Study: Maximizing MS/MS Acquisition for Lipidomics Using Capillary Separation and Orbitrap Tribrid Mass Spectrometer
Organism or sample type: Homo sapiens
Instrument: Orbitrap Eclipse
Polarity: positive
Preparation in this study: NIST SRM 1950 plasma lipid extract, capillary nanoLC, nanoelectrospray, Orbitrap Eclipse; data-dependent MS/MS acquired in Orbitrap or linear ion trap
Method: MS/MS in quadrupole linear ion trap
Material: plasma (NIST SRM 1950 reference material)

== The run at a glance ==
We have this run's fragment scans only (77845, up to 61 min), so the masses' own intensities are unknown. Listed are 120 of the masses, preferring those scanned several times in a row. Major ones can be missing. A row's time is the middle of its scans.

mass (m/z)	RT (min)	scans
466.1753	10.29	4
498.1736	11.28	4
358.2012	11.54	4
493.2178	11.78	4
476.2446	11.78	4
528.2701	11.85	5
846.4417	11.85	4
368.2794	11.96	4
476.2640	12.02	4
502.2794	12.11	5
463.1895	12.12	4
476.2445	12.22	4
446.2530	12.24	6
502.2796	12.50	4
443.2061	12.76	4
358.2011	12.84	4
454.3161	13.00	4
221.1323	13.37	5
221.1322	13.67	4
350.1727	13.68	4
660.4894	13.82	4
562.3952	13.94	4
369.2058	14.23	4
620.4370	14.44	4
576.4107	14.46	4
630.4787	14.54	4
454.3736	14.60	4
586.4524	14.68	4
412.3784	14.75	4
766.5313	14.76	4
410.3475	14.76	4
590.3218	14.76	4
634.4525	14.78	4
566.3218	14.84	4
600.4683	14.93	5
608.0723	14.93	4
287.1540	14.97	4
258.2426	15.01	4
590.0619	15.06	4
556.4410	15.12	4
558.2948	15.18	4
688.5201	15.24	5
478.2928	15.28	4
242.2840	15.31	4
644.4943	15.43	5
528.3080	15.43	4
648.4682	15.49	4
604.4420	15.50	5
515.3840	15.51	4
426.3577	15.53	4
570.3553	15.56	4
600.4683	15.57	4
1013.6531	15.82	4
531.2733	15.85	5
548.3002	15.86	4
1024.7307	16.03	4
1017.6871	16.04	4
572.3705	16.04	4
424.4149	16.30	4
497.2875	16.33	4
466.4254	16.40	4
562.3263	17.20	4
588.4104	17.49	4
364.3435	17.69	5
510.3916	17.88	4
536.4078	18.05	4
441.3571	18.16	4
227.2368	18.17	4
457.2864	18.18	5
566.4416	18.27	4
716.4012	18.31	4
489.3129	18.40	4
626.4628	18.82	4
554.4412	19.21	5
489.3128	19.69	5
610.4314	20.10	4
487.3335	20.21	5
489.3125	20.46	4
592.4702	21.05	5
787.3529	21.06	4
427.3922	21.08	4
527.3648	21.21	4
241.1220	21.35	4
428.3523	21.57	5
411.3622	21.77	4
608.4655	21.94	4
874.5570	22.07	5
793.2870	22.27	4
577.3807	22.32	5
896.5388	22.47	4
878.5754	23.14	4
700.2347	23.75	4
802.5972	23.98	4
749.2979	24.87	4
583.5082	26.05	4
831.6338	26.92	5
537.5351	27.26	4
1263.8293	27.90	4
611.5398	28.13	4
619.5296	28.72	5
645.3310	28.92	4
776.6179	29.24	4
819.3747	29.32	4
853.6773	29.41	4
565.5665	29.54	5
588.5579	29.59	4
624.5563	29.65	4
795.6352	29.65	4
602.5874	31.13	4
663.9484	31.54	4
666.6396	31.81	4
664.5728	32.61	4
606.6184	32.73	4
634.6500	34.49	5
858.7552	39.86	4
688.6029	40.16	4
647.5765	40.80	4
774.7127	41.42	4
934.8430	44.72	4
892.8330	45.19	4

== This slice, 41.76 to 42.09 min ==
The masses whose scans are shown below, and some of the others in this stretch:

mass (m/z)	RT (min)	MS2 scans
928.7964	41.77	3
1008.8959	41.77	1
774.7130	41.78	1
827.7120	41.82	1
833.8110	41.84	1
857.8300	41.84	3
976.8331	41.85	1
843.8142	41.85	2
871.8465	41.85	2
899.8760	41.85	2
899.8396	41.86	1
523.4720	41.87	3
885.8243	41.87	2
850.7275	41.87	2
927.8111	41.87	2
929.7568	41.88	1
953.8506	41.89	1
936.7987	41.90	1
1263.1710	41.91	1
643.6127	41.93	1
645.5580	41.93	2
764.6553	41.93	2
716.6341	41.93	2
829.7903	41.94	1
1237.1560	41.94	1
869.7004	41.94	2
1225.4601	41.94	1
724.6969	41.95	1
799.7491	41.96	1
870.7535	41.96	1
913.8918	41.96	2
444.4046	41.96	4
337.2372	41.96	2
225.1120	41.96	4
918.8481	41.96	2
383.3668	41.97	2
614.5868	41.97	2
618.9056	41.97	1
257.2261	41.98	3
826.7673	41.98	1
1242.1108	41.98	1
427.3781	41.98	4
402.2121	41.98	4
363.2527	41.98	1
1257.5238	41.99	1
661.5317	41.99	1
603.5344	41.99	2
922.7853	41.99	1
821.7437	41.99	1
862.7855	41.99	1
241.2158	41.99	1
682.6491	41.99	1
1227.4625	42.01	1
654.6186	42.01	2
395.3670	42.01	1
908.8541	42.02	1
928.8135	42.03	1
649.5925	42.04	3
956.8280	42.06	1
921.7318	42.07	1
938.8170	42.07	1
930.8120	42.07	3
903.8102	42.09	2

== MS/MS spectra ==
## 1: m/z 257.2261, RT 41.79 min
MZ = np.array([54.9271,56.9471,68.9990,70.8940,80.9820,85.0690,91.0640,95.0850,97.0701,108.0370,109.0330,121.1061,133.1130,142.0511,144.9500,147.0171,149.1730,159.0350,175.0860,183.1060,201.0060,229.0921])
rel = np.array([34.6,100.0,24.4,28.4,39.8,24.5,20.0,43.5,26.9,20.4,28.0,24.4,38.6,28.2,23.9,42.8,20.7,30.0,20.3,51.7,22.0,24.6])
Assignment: Not annotated.

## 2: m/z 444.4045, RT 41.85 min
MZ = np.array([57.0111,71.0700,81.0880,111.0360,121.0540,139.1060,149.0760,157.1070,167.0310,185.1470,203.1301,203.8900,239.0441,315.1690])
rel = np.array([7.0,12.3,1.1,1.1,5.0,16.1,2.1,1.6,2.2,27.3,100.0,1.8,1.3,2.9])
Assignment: The ion is C26H54NO4+. This scan alone may not settle the call.

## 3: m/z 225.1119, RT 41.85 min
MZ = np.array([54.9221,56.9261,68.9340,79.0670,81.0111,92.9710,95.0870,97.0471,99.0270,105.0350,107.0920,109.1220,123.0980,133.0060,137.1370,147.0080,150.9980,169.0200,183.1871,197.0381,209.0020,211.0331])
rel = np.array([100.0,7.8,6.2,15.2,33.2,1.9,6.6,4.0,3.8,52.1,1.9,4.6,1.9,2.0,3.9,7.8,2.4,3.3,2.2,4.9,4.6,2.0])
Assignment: The ion is C12H17O4+. This scan alone may not settle the call.

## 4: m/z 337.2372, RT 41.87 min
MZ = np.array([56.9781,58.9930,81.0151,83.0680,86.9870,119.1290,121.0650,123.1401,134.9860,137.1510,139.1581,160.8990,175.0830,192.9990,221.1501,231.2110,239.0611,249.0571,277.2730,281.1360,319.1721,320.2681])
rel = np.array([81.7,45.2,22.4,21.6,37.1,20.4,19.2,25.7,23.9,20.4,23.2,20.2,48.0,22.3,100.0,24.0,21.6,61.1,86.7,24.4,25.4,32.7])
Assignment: Best ion formula, uncertain: C20H33O4+. Much of the strong signal is not assigned to this ion.

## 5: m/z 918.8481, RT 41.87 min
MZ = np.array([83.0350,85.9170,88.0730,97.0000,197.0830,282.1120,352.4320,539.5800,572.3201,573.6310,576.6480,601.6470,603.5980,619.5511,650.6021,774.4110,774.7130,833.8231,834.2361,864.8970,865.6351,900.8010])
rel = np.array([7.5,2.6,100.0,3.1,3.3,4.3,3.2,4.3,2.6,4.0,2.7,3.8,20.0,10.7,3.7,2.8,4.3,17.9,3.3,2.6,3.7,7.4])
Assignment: Best ion formula, uncertain: C58H112NO6+.

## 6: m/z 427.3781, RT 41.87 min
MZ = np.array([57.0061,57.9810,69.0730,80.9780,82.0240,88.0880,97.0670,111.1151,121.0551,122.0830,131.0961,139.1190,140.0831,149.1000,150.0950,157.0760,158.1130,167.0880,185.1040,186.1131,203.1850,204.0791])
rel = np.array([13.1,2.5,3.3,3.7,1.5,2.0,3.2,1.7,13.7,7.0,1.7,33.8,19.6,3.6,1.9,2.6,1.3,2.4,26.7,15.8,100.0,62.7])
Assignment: The ion is C26H51O4+. This scan alone may not settle the call. Much of the strong signal is not assigned to this ion.

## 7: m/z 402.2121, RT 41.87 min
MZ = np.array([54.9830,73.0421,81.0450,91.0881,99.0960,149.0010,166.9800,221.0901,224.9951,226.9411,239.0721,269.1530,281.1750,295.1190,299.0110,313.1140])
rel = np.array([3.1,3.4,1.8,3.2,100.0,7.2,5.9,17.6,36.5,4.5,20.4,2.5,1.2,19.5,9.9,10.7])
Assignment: Likely siloxane background ion. This scan alone may not settle the call.

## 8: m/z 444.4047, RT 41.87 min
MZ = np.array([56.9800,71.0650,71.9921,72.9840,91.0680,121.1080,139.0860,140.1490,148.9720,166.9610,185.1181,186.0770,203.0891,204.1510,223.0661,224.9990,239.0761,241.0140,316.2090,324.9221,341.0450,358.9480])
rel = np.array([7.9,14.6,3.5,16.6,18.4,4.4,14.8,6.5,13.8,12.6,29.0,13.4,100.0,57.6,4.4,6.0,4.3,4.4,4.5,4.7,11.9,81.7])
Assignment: Best ion formula, uncertain: C26H54NO4+. Much of the strong signal is not assigned to this ion.

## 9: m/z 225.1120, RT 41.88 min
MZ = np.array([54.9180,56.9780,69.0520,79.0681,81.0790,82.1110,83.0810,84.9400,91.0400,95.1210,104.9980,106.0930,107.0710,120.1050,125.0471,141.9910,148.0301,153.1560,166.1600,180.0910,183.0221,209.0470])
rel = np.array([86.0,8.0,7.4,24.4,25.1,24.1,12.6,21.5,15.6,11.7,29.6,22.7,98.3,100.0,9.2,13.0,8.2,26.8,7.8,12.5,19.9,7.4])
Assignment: The ion is C12H17O4+. This scan alone may not settle the call. Much of the strong signal is not assigned to this ion.

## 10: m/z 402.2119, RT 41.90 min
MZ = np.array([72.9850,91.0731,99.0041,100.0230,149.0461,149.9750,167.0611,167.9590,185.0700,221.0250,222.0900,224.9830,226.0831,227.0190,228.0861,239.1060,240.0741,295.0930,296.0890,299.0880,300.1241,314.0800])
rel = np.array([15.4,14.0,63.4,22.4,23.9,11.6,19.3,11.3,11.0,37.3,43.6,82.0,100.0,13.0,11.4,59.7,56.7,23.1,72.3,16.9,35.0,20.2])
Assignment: Likely siloxane background ion. This scan alone may not settle the call.

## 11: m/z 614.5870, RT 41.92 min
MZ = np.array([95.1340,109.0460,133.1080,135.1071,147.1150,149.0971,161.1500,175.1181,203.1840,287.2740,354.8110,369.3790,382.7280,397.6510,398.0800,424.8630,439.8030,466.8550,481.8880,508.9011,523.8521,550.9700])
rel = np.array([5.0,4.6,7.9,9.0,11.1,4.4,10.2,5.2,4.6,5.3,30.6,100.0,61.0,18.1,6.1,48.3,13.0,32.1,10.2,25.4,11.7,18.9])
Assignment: Best ion formula, uncertain: C41H76NO2+. Much of the strong signal is not assigned to this ion.

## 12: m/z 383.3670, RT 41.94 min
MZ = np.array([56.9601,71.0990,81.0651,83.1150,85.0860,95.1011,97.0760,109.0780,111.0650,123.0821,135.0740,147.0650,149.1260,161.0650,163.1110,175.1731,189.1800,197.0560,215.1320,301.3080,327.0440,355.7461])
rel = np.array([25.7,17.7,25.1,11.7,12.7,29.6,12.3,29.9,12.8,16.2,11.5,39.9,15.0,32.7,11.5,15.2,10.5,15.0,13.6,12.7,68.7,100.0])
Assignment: Not annotated.

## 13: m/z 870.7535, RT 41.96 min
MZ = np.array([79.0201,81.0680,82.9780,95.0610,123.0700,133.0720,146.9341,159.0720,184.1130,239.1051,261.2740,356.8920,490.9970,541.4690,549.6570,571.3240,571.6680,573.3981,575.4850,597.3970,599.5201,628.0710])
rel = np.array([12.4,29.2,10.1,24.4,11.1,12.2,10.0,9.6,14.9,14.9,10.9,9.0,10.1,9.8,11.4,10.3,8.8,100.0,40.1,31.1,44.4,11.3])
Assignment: Best ion formula, uncertain: C55H100NO6+.

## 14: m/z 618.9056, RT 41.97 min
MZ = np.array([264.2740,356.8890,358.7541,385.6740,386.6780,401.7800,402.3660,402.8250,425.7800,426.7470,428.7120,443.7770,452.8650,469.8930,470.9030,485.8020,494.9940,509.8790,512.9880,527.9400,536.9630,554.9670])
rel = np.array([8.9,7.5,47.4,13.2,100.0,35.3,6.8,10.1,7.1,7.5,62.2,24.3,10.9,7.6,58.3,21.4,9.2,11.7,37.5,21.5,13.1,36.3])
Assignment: Likely inorganic or metal-containing ion.

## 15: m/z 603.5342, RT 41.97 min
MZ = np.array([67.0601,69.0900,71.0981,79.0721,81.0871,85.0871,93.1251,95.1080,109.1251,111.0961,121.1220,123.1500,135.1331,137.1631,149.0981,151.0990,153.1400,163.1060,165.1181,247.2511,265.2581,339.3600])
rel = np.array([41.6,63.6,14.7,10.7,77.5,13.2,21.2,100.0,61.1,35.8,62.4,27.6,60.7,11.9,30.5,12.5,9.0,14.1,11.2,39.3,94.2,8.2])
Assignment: Best ion formula, uncertain: C39H71O4+. This scan alone may not settle the call. Much of the strong signal is not assigned to this ion.

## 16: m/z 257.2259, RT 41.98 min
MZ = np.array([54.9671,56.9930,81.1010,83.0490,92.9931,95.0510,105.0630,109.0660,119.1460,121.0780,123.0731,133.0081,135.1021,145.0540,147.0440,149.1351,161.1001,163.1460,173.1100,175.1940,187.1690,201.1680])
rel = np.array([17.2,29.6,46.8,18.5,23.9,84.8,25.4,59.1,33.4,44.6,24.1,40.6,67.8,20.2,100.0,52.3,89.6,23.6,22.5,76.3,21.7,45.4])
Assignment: Best ion formula, uncertain: C19H29+. This scan alone may not settle the call. Much of the strong signal is not assigned to this ion.

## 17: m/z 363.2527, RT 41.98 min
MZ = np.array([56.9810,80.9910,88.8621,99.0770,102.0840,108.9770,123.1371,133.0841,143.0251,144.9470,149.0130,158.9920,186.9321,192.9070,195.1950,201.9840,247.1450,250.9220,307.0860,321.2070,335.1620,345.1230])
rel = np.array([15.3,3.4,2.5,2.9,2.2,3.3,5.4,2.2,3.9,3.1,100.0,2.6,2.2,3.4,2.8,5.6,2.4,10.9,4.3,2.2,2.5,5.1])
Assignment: The ion is C22H35O4+. This scan alone may not settle the call. Much of the strong signal is not assigned to this ion.

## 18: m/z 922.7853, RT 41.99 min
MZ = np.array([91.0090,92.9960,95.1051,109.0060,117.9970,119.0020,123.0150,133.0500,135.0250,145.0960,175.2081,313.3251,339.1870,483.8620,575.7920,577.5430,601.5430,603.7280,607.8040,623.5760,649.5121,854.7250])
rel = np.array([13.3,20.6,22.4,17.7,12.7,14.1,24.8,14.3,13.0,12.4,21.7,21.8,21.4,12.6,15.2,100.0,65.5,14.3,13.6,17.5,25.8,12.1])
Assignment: The ion is C59H104NO6+.

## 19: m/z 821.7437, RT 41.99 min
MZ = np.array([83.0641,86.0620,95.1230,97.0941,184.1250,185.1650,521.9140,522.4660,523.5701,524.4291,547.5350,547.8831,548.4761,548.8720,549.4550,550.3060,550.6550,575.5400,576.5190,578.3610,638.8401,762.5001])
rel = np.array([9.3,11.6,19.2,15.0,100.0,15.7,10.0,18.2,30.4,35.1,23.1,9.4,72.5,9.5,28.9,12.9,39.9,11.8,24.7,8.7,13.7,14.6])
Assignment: Best ion formula, uncertain: C51H98NO6+. The selected precursor is its M+1 isotope peak.

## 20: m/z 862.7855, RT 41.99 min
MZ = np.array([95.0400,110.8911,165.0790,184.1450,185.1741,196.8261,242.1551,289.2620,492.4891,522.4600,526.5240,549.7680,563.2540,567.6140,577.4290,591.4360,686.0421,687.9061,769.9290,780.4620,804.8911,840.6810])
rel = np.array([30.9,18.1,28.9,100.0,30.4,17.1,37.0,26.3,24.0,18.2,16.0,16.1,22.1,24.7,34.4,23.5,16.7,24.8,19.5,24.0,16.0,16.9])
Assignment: Best ion formula, uncertain: C54H104NO6+. Much of the strong signal is not assigned to this ion.

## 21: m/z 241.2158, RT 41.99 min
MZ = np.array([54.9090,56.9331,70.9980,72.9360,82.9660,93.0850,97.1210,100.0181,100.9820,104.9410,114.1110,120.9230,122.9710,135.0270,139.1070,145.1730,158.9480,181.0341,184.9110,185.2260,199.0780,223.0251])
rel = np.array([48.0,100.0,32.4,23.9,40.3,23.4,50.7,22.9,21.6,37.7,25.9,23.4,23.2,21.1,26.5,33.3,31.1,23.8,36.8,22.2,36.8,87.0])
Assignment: Not annotated.

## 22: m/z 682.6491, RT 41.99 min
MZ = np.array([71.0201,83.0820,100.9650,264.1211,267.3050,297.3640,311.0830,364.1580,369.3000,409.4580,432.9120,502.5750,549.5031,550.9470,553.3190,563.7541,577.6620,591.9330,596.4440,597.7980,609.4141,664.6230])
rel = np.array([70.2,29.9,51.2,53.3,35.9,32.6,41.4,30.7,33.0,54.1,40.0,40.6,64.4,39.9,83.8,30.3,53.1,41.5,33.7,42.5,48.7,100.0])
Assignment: Best ion formula, uncertain: C46H84NO2+. Much of the strong signal is not assigned to this ion.

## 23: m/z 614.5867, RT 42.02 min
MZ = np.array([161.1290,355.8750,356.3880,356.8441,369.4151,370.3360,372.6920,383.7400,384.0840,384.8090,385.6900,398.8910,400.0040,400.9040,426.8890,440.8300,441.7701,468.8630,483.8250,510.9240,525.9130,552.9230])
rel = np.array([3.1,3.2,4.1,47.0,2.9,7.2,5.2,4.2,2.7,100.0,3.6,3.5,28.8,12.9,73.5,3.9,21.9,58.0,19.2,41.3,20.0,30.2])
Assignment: Best ion formula, uncertain: C41H76NO2+. This scan alone may not settle the call. Much of the strong signal is not assigned to this ion.

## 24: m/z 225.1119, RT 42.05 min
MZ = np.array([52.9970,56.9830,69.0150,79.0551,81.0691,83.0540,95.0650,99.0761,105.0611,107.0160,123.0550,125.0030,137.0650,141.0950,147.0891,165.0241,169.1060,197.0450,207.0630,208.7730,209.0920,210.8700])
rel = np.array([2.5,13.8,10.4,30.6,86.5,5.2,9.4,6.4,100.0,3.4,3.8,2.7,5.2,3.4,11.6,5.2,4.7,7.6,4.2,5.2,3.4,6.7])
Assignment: The ion is C12H17O4+. This scan alone may not settle the call.

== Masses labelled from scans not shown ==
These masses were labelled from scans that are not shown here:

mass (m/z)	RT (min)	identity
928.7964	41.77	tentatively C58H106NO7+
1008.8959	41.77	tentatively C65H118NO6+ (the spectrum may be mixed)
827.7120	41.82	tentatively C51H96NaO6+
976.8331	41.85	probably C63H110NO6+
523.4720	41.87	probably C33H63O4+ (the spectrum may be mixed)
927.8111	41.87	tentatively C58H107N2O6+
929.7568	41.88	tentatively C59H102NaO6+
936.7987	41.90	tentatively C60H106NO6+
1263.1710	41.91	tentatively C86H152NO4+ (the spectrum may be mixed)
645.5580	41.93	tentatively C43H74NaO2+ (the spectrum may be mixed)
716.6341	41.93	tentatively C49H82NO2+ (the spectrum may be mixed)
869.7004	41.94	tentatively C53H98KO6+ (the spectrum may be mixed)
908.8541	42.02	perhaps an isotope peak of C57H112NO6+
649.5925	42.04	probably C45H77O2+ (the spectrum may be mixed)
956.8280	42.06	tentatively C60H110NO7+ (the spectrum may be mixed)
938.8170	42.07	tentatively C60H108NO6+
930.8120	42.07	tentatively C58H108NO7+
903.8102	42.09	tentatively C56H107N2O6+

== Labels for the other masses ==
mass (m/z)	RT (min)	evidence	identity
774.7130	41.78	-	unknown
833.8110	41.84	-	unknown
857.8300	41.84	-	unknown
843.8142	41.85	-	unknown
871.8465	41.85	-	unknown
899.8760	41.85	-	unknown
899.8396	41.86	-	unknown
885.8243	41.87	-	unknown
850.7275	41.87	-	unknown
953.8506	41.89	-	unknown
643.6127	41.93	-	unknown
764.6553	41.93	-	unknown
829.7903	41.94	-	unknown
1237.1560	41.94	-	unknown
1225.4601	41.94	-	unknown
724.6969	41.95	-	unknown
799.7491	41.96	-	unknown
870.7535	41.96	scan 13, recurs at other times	tentatively C55H100NO6+ (perhaps background, or a peak's tail)
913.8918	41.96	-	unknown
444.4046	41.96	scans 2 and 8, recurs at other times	probably C26H54NO4+ (perhaps background, or a peak's tail)
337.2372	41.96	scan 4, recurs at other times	tentatively C20H33O4+ (the spectrum may be mixed) (perhaps background, or a peak's tail)
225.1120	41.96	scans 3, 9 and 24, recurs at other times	probably C12H17O4+ (perhaps background, or a peak's tail)
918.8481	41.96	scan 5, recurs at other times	tentatively C58H112NO6+ (perhaps background, or a peak's tail)
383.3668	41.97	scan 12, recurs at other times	unknown (perhaps background, or a peak's tail)
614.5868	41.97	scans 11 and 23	tentatively C41H76NO2+ (the spectrum may be mixed)
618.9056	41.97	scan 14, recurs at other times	probably an inorganic or metal-containing ion (perhaps background, or a peak's tail)
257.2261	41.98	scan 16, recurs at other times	tentatively C19H29+ (the spectrum may be mixed) (perhaps background, or a peak's tail)
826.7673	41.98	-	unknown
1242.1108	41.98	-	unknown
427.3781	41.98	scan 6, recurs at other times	probably C26H51O4+ (the spectrum may be mixed) (perhaps background, or a peak's tail)
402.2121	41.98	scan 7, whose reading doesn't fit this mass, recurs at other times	unknown (perhaps background, or a peak's tail)
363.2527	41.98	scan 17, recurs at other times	probably C22H35O4+ (the spectrum may be mixed) (perhaps background, or a peak's tail)
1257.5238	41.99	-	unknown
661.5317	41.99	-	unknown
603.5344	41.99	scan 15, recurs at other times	tentatively C39H71O4+ (the spectrum may be mixed) (perhaps background, or a peak's tail)
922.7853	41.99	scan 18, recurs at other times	probably C59H104NO6+ (perhaps background, or a peak's tail)
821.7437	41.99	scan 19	perhaps an isotope peak of C51H98NO6+
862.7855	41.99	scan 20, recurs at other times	tentatively C54H104NO6+ (the spectrum may be mixed) (perhaps background, or a peak's tail)
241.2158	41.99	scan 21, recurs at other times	unknown (perhaps background, or a peak's tail)
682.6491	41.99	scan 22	tentatively C46H84NO2+ (the spectrum may be mixed)
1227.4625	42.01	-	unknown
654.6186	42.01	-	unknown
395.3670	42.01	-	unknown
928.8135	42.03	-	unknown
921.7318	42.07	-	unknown